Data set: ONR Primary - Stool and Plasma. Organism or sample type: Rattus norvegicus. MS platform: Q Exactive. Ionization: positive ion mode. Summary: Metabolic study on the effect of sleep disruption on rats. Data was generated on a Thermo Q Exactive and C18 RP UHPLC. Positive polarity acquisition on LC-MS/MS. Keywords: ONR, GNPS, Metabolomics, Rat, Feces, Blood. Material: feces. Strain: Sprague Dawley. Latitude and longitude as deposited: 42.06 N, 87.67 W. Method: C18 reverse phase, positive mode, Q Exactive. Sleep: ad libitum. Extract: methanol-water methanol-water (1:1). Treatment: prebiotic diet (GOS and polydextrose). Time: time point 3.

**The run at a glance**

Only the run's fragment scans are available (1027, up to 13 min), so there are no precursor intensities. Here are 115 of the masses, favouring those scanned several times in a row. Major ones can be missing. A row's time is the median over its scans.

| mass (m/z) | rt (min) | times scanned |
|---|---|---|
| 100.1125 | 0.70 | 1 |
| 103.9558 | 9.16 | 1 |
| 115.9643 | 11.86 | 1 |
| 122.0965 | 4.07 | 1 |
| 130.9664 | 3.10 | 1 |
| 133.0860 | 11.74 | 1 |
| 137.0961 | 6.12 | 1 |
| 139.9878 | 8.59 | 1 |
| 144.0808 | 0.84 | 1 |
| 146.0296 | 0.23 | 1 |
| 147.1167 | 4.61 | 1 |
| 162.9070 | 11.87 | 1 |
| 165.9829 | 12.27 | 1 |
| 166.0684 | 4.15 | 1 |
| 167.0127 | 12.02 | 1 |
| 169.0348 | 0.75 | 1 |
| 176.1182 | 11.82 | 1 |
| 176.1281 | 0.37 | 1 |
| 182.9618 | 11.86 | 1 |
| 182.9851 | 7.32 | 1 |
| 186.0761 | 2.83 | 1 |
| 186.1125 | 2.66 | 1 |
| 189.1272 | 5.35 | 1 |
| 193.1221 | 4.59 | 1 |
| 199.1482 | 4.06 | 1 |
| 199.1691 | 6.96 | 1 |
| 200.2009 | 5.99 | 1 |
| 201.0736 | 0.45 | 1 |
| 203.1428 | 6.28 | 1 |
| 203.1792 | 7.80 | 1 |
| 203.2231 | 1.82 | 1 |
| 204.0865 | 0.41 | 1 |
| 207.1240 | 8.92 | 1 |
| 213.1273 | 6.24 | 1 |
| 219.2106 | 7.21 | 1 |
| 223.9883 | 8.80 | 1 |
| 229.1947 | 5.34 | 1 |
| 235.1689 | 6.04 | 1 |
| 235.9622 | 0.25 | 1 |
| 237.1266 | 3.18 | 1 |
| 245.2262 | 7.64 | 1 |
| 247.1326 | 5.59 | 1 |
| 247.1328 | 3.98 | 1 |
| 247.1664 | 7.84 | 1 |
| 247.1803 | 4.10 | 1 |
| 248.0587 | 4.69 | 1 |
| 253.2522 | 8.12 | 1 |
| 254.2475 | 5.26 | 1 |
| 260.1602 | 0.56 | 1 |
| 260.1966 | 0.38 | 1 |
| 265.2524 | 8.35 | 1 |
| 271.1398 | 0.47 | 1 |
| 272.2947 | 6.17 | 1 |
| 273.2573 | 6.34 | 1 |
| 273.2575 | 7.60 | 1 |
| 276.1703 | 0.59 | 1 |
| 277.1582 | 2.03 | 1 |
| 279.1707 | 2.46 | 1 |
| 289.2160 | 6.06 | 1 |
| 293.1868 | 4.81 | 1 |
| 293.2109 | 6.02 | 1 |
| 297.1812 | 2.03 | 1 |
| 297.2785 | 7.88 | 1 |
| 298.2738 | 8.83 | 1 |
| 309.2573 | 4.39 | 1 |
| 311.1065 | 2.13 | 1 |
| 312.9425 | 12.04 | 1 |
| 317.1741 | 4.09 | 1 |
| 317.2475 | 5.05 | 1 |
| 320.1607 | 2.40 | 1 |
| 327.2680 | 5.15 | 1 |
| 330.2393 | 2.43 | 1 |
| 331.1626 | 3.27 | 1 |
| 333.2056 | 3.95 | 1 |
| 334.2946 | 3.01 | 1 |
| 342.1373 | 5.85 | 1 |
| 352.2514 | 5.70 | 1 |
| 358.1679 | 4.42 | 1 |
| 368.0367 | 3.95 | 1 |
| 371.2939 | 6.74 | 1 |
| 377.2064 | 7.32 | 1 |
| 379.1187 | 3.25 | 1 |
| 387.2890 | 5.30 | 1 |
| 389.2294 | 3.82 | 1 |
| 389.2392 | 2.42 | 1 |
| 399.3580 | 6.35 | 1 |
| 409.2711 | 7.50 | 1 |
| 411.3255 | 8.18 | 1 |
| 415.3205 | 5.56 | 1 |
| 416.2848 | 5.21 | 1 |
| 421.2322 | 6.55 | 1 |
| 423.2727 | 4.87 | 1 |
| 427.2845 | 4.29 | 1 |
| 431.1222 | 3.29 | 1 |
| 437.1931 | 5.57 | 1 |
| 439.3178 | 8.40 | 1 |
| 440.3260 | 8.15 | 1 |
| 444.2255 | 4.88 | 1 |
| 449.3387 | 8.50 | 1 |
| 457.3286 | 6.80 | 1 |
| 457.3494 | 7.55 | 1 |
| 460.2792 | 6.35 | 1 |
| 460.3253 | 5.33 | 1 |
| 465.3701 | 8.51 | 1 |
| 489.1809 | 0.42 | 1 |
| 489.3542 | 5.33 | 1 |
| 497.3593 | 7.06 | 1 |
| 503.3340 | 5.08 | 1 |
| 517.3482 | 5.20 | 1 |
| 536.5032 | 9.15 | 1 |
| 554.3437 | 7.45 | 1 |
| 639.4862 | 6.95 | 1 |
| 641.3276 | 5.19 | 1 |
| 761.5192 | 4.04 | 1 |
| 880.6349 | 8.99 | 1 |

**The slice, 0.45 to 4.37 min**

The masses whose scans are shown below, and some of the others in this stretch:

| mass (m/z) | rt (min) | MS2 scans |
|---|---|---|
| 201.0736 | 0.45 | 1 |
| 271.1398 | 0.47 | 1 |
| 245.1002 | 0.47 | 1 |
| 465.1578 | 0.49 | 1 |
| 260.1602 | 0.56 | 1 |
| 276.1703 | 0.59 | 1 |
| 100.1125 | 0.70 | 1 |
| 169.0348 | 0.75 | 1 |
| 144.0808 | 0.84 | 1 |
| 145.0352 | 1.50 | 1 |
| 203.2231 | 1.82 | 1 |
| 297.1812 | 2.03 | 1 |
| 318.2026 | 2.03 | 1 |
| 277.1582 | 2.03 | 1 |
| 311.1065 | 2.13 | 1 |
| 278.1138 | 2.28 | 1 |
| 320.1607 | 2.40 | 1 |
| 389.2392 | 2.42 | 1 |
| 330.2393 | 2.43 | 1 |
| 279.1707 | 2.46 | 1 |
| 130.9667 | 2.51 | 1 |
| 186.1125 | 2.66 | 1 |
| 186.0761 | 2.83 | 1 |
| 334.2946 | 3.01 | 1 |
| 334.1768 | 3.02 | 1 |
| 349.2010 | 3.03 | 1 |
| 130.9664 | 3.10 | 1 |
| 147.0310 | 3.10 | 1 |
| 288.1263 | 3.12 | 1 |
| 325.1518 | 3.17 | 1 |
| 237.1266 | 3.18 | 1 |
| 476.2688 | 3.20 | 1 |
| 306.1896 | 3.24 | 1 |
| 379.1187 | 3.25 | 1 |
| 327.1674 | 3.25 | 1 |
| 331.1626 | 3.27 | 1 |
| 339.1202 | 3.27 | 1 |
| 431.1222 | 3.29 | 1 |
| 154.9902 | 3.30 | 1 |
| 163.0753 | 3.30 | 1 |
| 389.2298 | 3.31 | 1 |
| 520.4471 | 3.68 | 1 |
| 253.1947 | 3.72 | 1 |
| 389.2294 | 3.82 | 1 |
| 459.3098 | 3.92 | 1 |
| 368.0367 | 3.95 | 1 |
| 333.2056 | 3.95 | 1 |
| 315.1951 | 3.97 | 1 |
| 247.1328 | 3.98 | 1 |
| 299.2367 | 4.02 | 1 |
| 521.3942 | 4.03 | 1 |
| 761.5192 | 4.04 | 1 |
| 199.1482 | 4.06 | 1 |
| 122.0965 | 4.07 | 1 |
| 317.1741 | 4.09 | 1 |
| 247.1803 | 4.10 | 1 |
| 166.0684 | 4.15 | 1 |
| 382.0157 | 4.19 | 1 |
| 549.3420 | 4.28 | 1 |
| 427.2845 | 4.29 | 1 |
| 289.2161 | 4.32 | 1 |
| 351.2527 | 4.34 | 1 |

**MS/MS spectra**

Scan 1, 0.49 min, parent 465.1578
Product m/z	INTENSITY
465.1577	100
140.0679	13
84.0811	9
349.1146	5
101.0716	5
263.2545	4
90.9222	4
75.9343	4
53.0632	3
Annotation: Fragments with one fitting formula: 101.0716 C4H9N2O+, 84.0811 C5H10N+.

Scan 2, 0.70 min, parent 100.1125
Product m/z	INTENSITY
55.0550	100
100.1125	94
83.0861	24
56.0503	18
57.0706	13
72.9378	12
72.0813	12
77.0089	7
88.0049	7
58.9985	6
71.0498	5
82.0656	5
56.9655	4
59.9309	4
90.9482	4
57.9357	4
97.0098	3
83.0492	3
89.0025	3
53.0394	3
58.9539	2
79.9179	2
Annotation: Losses from the precursor: NH3 to 83.0861, C2H4 to 72.0813, C2H7N to 55.0550. Fragments with one fitting formula: 83.0861 C6H11+, 72.0813 C4H10N+.

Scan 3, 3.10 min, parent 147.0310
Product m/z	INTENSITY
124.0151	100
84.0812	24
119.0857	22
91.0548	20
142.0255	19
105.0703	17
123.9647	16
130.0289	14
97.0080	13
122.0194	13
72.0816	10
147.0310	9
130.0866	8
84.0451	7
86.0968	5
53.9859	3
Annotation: No confident match or formula.

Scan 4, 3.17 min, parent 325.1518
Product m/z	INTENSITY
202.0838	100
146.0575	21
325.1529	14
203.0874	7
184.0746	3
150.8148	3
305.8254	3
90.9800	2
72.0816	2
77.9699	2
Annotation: C17H22N2NaO3+; most likely C17H22N2O3 as [M+Na]+. No structure assigned.
Fragment ions: m/z 146.0575 C7H9NNaO+; m/z 202.0838 C10H13NNaO2+; m/z 325.1529 C17H22N2NaO3+ (precursor)

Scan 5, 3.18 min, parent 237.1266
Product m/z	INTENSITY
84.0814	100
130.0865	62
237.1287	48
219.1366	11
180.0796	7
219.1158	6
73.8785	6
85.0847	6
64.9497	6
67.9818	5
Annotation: C9H21N2O3S+; most likely C9H20N2O3S as [M+H]+. No structure assigned.
Fragment ions: m/z 84.0814 C5H10N+; m/z 130.0865 C6H12NO2+; m/z 219.1158 C9H19N2O2S+ (H2O lost); m/z 237.1287 C9H21N2O3S+ (precursor)
Ranked candidates for C9H20N2O3S [M+H]+: NC(CCCCNCC(O)CS)C(=O)O (in silico): 0.14; NCCCCC(NCC(O)CS)C(=O)O (in silico): 0.03; other: 0.83

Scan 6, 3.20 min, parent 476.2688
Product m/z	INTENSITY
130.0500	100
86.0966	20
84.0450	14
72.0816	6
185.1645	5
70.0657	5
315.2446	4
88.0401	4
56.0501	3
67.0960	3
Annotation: Fragments with one fitting formula: 130.0500 C5H8NO3+, 86.0966 C5H12N+, 84.0450 C4H6NO+. Candidate ion formulas, none certain: C23H44NO5P2+ 0.14.

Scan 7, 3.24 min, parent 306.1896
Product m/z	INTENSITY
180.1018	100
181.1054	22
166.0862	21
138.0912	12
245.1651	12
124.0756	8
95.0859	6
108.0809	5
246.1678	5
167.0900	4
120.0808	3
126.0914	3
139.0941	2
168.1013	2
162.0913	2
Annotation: Fragments with one fitting formula: 138.0912 C8H12NO+, 124.0756 C7H10NO+, 108.0809 C7H10N+, 95.0859 C7H11+.

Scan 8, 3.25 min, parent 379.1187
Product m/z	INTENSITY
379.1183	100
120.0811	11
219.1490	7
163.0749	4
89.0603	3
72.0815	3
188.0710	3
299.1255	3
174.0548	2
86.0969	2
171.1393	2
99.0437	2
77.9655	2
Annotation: Fragments with one fitting formula: 120.0811 C8H10N+, 89.0603 C4H9O2+, 86.0969 C5H12N+.

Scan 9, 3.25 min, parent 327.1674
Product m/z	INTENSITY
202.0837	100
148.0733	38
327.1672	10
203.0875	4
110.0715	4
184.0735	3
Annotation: Ion formula probably C17H24N2NaO3+.
Fragment ions: m/z 148.0733 C7H11NNaO+; m/z 202.0837 C10H13NNaO2+; m/z 327.1672 C17H24N2NaO3+ (precursor)

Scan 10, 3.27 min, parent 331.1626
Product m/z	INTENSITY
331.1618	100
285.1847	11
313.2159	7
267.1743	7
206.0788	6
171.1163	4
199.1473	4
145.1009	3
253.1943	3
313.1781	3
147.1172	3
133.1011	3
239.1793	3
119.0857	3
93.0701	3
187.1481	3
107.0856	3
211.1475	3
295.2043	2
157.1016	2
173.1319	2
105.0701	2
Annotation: Fragments with one fitting formula: 157.1016 C12H13+, 147.1172 C11H15+, 145.1009 C11H13+, 133.1011 C10H13+, 119.0857 C9H11+, 107.0856 C8H11+, 105.0701 C8H9+, 93.0701 C7H9+.

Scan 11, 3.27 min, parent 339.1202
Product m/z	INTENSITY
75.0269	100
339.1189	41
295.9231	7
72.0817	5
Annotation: Ion formula C18H20NaO5+; adduct and structure open. This ion alone may not settle the call. Some main peaks are unassigned, so the spectrum may be mixed.

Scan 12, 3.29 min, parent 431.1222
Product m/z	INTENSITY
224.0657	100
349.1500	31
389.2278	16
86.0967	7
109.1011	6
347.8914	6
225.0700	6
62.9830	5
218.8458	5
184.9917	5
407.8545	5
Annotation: Fragments with one fitting formula: 109.1011 C8H13+, 86.0967 C5H12N+.

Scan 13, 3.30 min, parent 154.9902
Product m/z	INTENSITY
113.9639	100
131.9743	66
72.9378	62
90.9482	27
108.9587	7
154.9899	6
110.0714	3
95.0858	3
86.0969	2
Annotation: Likely inorganic or metal-containing ion.

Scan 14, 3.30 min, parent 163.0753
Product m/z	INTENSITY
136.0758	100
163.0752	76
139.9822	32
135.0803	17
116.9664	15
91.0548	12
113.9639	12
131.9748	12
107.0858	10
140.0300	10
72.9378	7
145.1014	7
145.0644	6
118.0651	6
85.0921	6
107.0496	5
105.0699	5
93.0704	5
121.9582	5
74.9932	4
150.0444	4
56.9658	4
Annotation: Ion formula C10H11O2+; adduct and structure open. Some main peaks are unassigned, so the spectrum may be mixed.

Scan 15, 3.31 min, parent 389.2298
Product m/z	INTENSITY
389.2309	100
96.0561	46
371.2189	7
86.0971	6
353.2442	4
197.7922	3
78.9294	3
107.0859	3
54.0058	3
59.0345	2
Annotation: Fragments with one fitting formula: 107.0859 C8H11+, 96.0561 C4H6N3+. Candidate ion formulas, none certain: C19H29N6O3+ 0.36.

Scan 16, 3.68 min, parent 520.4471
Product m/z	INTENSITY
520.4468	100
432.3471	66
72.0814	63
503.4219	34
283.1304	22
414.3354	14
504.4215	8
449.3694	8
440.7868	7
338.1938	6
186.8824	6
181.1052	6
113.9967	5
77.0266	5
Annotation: Losses from the precursor: NH3 to 503.4219. Candidate ion formulas, none certain: C31H58N3O3+ 0.93. The first would be C31H57N3O3 as [M+H]+. If C31H58N3O3+: assigned product ions: 503.4219 C31H55N2O3+, 432.3471 C27H46NO3+, 72.0814 C4H10N+. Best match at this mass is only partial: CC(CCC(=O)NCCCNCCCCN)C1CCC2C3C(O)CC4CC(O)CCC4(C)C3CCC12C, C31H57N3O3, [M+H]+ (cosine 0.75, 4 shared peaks).

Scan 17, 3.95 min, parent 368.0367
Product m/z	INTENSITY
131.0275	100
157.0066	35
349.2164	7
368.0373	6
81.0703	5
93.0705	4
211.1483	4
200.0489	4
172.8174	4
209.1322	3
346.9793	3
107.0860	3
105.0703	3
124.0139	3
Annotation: [M+H]+ of C14H13N3O5S2; best candidate, uncertain: 5'-hydroxymethyl-5'-desmethylmeloxicam, CN1C(C(=O)Nc2ncc(CO)s2)=C(O)c2ccccc2S1(=O)=O.
Fragment ions: m/z 81.0703 C6H9+; m/z 93.0705 C7H9+; m/z 131.0275 C4H7N2OS+; m/z 157.0066 C5H5N2O2S+; m/z 368.0373 C14H14N3O5S2+ (precursor)
Ranked candidates for C14H13N3O5S2 [M+H]+: 5'-hydroxymethyl-5'-desmethylmeloxicam, CN1C(C(=O)Nc2ncc(CO)s2)=C(O)c2ccccc2S1(=O)=O: 0.69; Cc1cnc(N(O)C(=O)C2=C(O)c3ccccc3S(=O)(=O)N2C)s1: 0.04; other: 0.27

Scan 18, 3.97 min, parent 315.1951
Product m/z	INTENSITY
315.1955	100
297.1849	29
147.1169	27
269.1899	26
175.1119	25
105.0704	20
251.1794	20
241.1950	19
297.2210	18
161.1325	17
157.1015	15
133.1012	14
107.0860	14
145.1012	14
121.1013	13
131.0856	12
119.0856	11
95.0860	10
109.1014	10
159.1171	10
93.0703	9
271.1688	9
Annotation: Level 3: related to the [M+H-H2O]+ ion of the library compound, C=C1CCC2C(C)(C(=O)O)CCCC2(C)C1CCC(=CCO)CO, with -H4 (-4.0313 Da). (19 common, 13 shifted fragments) Ion formula C20H27O3+. The scaffold is a hypothesis.
Fragment ions: m/z 93.0703 C7H9+; m/z 95.0860 C7H11+; m/z 105.0704 C8H9+; m/z 107.0860 C8H11+; m/z 109.1014 C8H13+; m/z 119.0856 C9H11+; m/z 121.1013 C9H13+; m/z 131.0856 C10H11+; m/z 133.1012 C10H13+; m/z 145.1012 C11H13+; m/z 147.1169 C11H15+; m/z 157.1015 C12H13+; m/z 159.1171 C12H15+; m/z 161.1325 C12H17+; m/z 251.1794 C19H23+ (CH2O2 + H2O lost); m/z 269.1899 C19H25O+ (CH2O2 lost); m/z 297.1849 C20H25O2+ (H2O lost); m/z 315.1955 C20H27O3+ (precursor)

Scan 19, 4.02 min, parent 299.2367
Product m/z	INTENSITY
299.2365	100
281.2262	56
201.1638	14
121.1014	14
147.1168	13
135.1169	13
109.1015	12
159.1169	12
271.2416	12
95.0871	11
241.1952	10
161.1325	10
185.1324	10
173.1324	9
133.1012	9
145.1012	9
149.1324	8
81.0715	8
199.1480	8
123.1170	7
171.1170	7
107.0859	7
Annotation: pregnenolone, C21H32O2, [M+H-H2O]+, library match (level 2). SMILES CC(=O)C1CCC2C3CC=C4CC(O)CCC4(C)C3CCC12C.
Fragment ions: m/z 107.0859 C8H11+; m/z 109.1015 C8H13+; m/z 121.1014 C9H13+; m/z 123.1170 C9H15+; m/z 133.1012 C10H13+; m/z 135.1169 C10H15+; m/z 145.1012 C11H13+; m/z 147.1168 C11H15+; m/z 149.1324 C11H17+; m/z 159.1169 C12H15+; m/z 161.1325 C12H17+; m/z 171.1170 C13H15+; m/z 173.1324 C13H17+; m/z 185.1324 C14H17+; m/z 199.1480 C15H19+; m/z 201.1638 C15H21+ (C6H10O lost); m/z 241.1952 C18H25+ (C3H6O lost); m/z 281.2262 C21H29+ (H2O lost); m/z 299.2365 C21H31O+ (precursor)

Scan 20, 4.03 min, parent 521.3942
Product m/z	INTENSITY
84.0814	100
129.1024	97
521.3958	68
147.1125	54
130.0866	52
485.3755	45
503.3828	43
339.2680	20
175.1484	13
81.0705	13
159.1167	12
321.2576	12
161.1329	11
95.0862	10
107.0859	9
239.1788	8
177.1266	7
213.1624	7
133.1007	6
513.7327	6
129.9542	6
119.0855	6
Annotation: C30H53N2O5+; most likely C30H52N2O5 as [M+H]+. No structure assigned.
Fragment ions: m/z 81.0705 C6H9+; m/z 84.0814 C5H10N+; m/z 95.0862 C7H11+; m/z 107.0859 C8H11+; m/z 119.0855 C9H11+; m/z 129.1024 C6H13N2O+; m/z 130.0866 C6H12NO2+; m/z 133.1007 C10H13+; m/z 147.1125 C6H15N2O2+; m/z 159.1167 C12H15+; m/z 161.1329 C12H17+; m/z 175.1484 C13H19+; m/z 485.3755 C30H49N2O3+ (2 H2O lost); m/z 521.3958 C30H53N2O5+ (precursor)

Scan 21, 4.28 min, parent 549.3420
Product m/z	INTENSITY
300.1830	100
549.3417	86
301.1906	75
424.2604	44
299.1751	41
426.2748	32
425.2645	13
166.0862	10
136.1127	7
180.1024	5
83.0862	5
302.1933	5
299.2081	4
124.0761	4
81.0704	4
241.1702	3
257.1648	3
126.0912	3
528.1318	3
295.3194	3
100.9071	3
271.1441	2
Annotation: C32H45N4O4+; most likely C32H44N4O4 as [M+H]+. No structure assigned.
Fragment ions: m/z 81.0704 C6H9+; m/z 83.0862 C6H11+; m/z 124.0761 C7H10NO+; m/z 136.1127 C9H14N+; m/z 166.0862 C9H12NO2+; m/z 180.1024 C10H14NO2+; m/z 299.1751 C18H23N2O2+; m/z 299.2081 C14H27N4O3+; m/z 300.1830 C18H24N2O2+•; m/z 301.1906 C18H25N2O2+; m/z 424.2604 C25H34N3O3+; m/z 426.2748 C25H36N3O3+; m/z 549.3417 C32H45N4O4+ (precursor)

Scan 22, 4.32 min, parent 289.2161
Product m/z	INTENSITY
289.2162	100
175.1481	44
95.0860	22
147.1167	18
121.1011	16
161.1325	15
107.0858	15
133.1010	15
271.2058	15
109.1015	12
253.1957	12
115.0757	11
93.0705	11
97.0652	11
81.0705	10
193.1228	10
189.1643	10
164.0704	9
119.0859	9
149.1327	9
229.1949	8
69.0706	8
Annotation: Ion formula C19H29O2+; adduct and structure open.
Fragment ions: m/z 69.0706 C5H9+; m/z 81.0705 C6H9+; m/z 93.0705 C7H9+; m/z 95.0860 C7H11+; m/z 97.0652 C6H9O+; m/z 107.0858 C8H11+; m/z 109.1015 C8H13+; m/z 115.0757 C6H11O2+; m/z 119.0859 C9H11+; m/z 121.1011 C9H13+; m/z 133.1010 C10H13+; m/z 147.1167 C11H15+; m/z 149.1327 C11H17+; m/z 161.1325 C12H17+; m/z 175.1481 C13H19+; m/z 189.1643 C14H21+; m/z 193.1228 C12H17O2+ (C7H12 lost); m/z 229.1949 C17H25+ (C2H4O2 lost); m/z 253.1957 C19H25+ (2 H2O lost); m/z 271.2058 C19H27O+ (H2O lost); m/z 289.2162 C19H29O2+ (precursor)
Ranked candidates for C19H30O3 [M+H-H2O]+: Oxandrolone, CC12COC(=O)CC1CCC1C2CCC2(C)C1CCC2(C)O: 0.08; CC12CCC(=O)OC1CCC1C2CCC2(C)C1CCC2(C)O: 0.05; other: 0.87

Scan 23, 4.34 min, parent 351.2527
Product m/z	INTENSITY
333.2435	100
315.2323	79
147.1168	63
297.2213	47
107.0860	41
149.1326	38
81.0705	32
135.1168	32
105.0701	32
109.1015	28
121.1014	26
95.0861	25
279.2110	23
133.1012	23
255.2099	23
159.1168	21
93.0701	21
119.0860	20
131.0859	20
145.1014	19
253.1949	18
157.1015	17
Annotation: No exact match. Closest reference: Alfaxalone, CC(=O)C1CCC2C3CCC4CC(O)CCC4(C)C3C(=O)CC12C ([M+H]+ 333.2424), shifted by +18.0106 (+H2O). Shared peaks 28, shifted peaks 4. Ion formula C21H35O4+. Likely change: water added: a hydrated form, or a less dehydrated ion of the same compound. The scaffold is a hypothesis.
Fragment ions: m/z 81.0705 C6H9+; m/z 93.0701 C7H9+; m/z 95.0861 C7H11+; m/z 105.0701 C8H9+; m/z 107.0860 C8H11+; m/z 109.1015 C8H13+; m/z 119.0860 C9H11+; m/z 121.1014 C9H13+; m/z 131.0859 C10H11+; m/z 133.1012 C10H13+; m/z 135.1168 C10H15+; m/z 145.1014 C11H13+; m/z 147.1168 C11H15+; m/z 149.1326 C11H17+; m/z 157.1015 C12H13+; m/z 159.1168 C12H15+; m/z 279.2110 C21H27+; m/z 297.2213 C21H29O+ (3 H2O lost); m/z 315.2323 C21H31O2+ (2 H2O lost); m/z 333.2435 C21H33O3+ (H2O lost)

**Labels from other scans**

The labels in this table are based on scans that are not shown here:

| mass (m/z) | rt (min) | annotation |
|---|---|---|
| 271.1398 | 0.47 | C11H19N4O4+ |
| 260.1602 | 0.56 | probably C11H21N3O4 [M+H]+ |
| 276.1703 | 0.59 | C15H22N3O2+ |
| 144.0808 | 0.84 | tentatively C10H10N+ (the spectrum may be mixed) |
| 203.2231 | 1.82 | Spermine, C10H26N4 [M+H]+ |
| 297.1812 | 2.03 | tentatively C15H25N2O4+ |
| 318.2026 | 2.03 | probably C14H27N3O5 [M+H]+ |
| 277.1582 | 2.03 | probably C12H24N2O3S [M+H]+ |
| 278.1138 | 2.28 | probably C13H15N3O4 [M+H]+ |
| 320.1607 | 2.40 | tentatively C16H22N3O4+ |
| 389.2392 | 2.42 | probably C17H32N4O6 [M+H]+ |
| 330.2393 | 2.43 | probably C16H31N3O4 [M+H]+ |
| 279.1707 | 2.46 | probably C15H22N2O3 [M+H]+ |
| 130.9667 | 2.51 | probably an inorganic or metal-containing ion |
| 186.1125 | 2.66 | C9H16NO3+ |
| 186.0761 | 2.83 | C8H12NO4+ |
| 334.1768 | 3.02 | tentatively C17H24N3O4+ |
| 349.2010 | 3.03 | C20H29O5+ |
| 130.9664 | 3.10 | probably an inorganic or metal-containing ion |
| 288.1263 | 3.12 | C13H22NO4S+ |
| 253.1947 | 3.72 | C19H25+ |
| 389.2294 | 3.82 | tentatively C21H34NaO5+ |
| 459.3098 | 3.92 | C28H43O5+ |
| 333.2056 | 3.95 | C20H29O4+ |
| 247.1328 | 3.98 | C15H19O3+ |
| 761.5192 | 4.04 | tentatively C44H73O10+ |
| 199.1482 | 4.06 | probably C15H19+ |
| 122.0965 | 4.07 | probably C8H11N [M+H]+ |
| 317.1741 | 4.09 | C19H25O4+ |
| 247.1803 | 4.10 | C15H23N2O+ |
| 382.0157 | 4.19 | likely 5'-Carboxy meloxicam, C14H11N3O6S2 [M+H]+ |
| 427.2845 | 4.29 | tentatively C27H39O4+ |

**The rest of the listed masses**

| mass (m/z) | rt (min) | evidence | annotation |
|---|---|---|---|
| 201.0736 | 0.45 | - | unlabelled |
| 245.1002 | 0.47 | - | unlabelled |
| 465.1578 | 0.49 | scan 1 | unlabelled |
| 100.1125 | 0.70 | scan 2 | unlabelled |
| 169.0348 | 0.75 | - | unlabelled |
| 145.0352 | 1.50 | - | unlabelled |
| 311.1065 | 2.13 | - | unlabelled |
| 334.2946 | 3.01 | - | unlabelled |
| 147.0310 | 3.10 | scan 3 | unlabelled |
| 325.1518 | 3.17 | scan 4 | probably C17H22N2O3 [M+Na]+ |
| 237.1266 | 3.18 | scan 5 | probably C9H20N2O3S [M+H]+ |
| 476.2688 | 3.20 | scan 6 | unlabelled |
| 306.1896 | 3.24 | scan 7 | unlabelled |
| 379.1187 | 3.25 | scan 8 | unlabelled |
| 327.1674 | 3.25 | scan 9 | tentatively C17H24N2NaO3+ |
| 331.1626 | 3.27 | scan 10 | unlabelled |
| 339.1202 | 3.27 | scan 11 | probably C18H20NaO5+ (the spectrum may be mixed) |
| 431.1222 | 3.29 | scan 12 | unlabelled |
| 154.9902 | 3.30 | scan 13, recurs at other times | probably an inorganic or metal-containing ion (perhaps background, or a peak's tail) |
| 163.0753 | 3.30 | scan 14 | probably C10H11O2+ (the spectrum may be mixed) |
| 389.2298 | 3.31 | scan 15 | unlabelled |
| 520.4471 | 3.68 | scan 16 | unlabelled |
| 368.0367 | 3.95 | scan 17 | tentatively 5'-hydroxymethyl-5'-desmethylmeloxicam, C14H13N3O5S2 [M+H]+ |
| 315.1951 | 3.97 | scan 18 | C20H27O3+ |
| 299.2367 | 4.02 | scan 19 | putatively pregnenolone, C21H32O2 [M+H-H2O]+ |
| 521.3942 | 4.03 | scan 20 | probably C30H52N2O5 [M+H]+ |
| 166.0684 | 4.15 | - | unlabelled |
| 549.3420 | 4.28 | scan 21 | probably C32H44N4O4 [M+H]+ |
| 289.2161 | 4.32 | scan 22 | C19H29O2+ |
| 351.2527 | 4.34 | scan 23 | C21H35O4+ |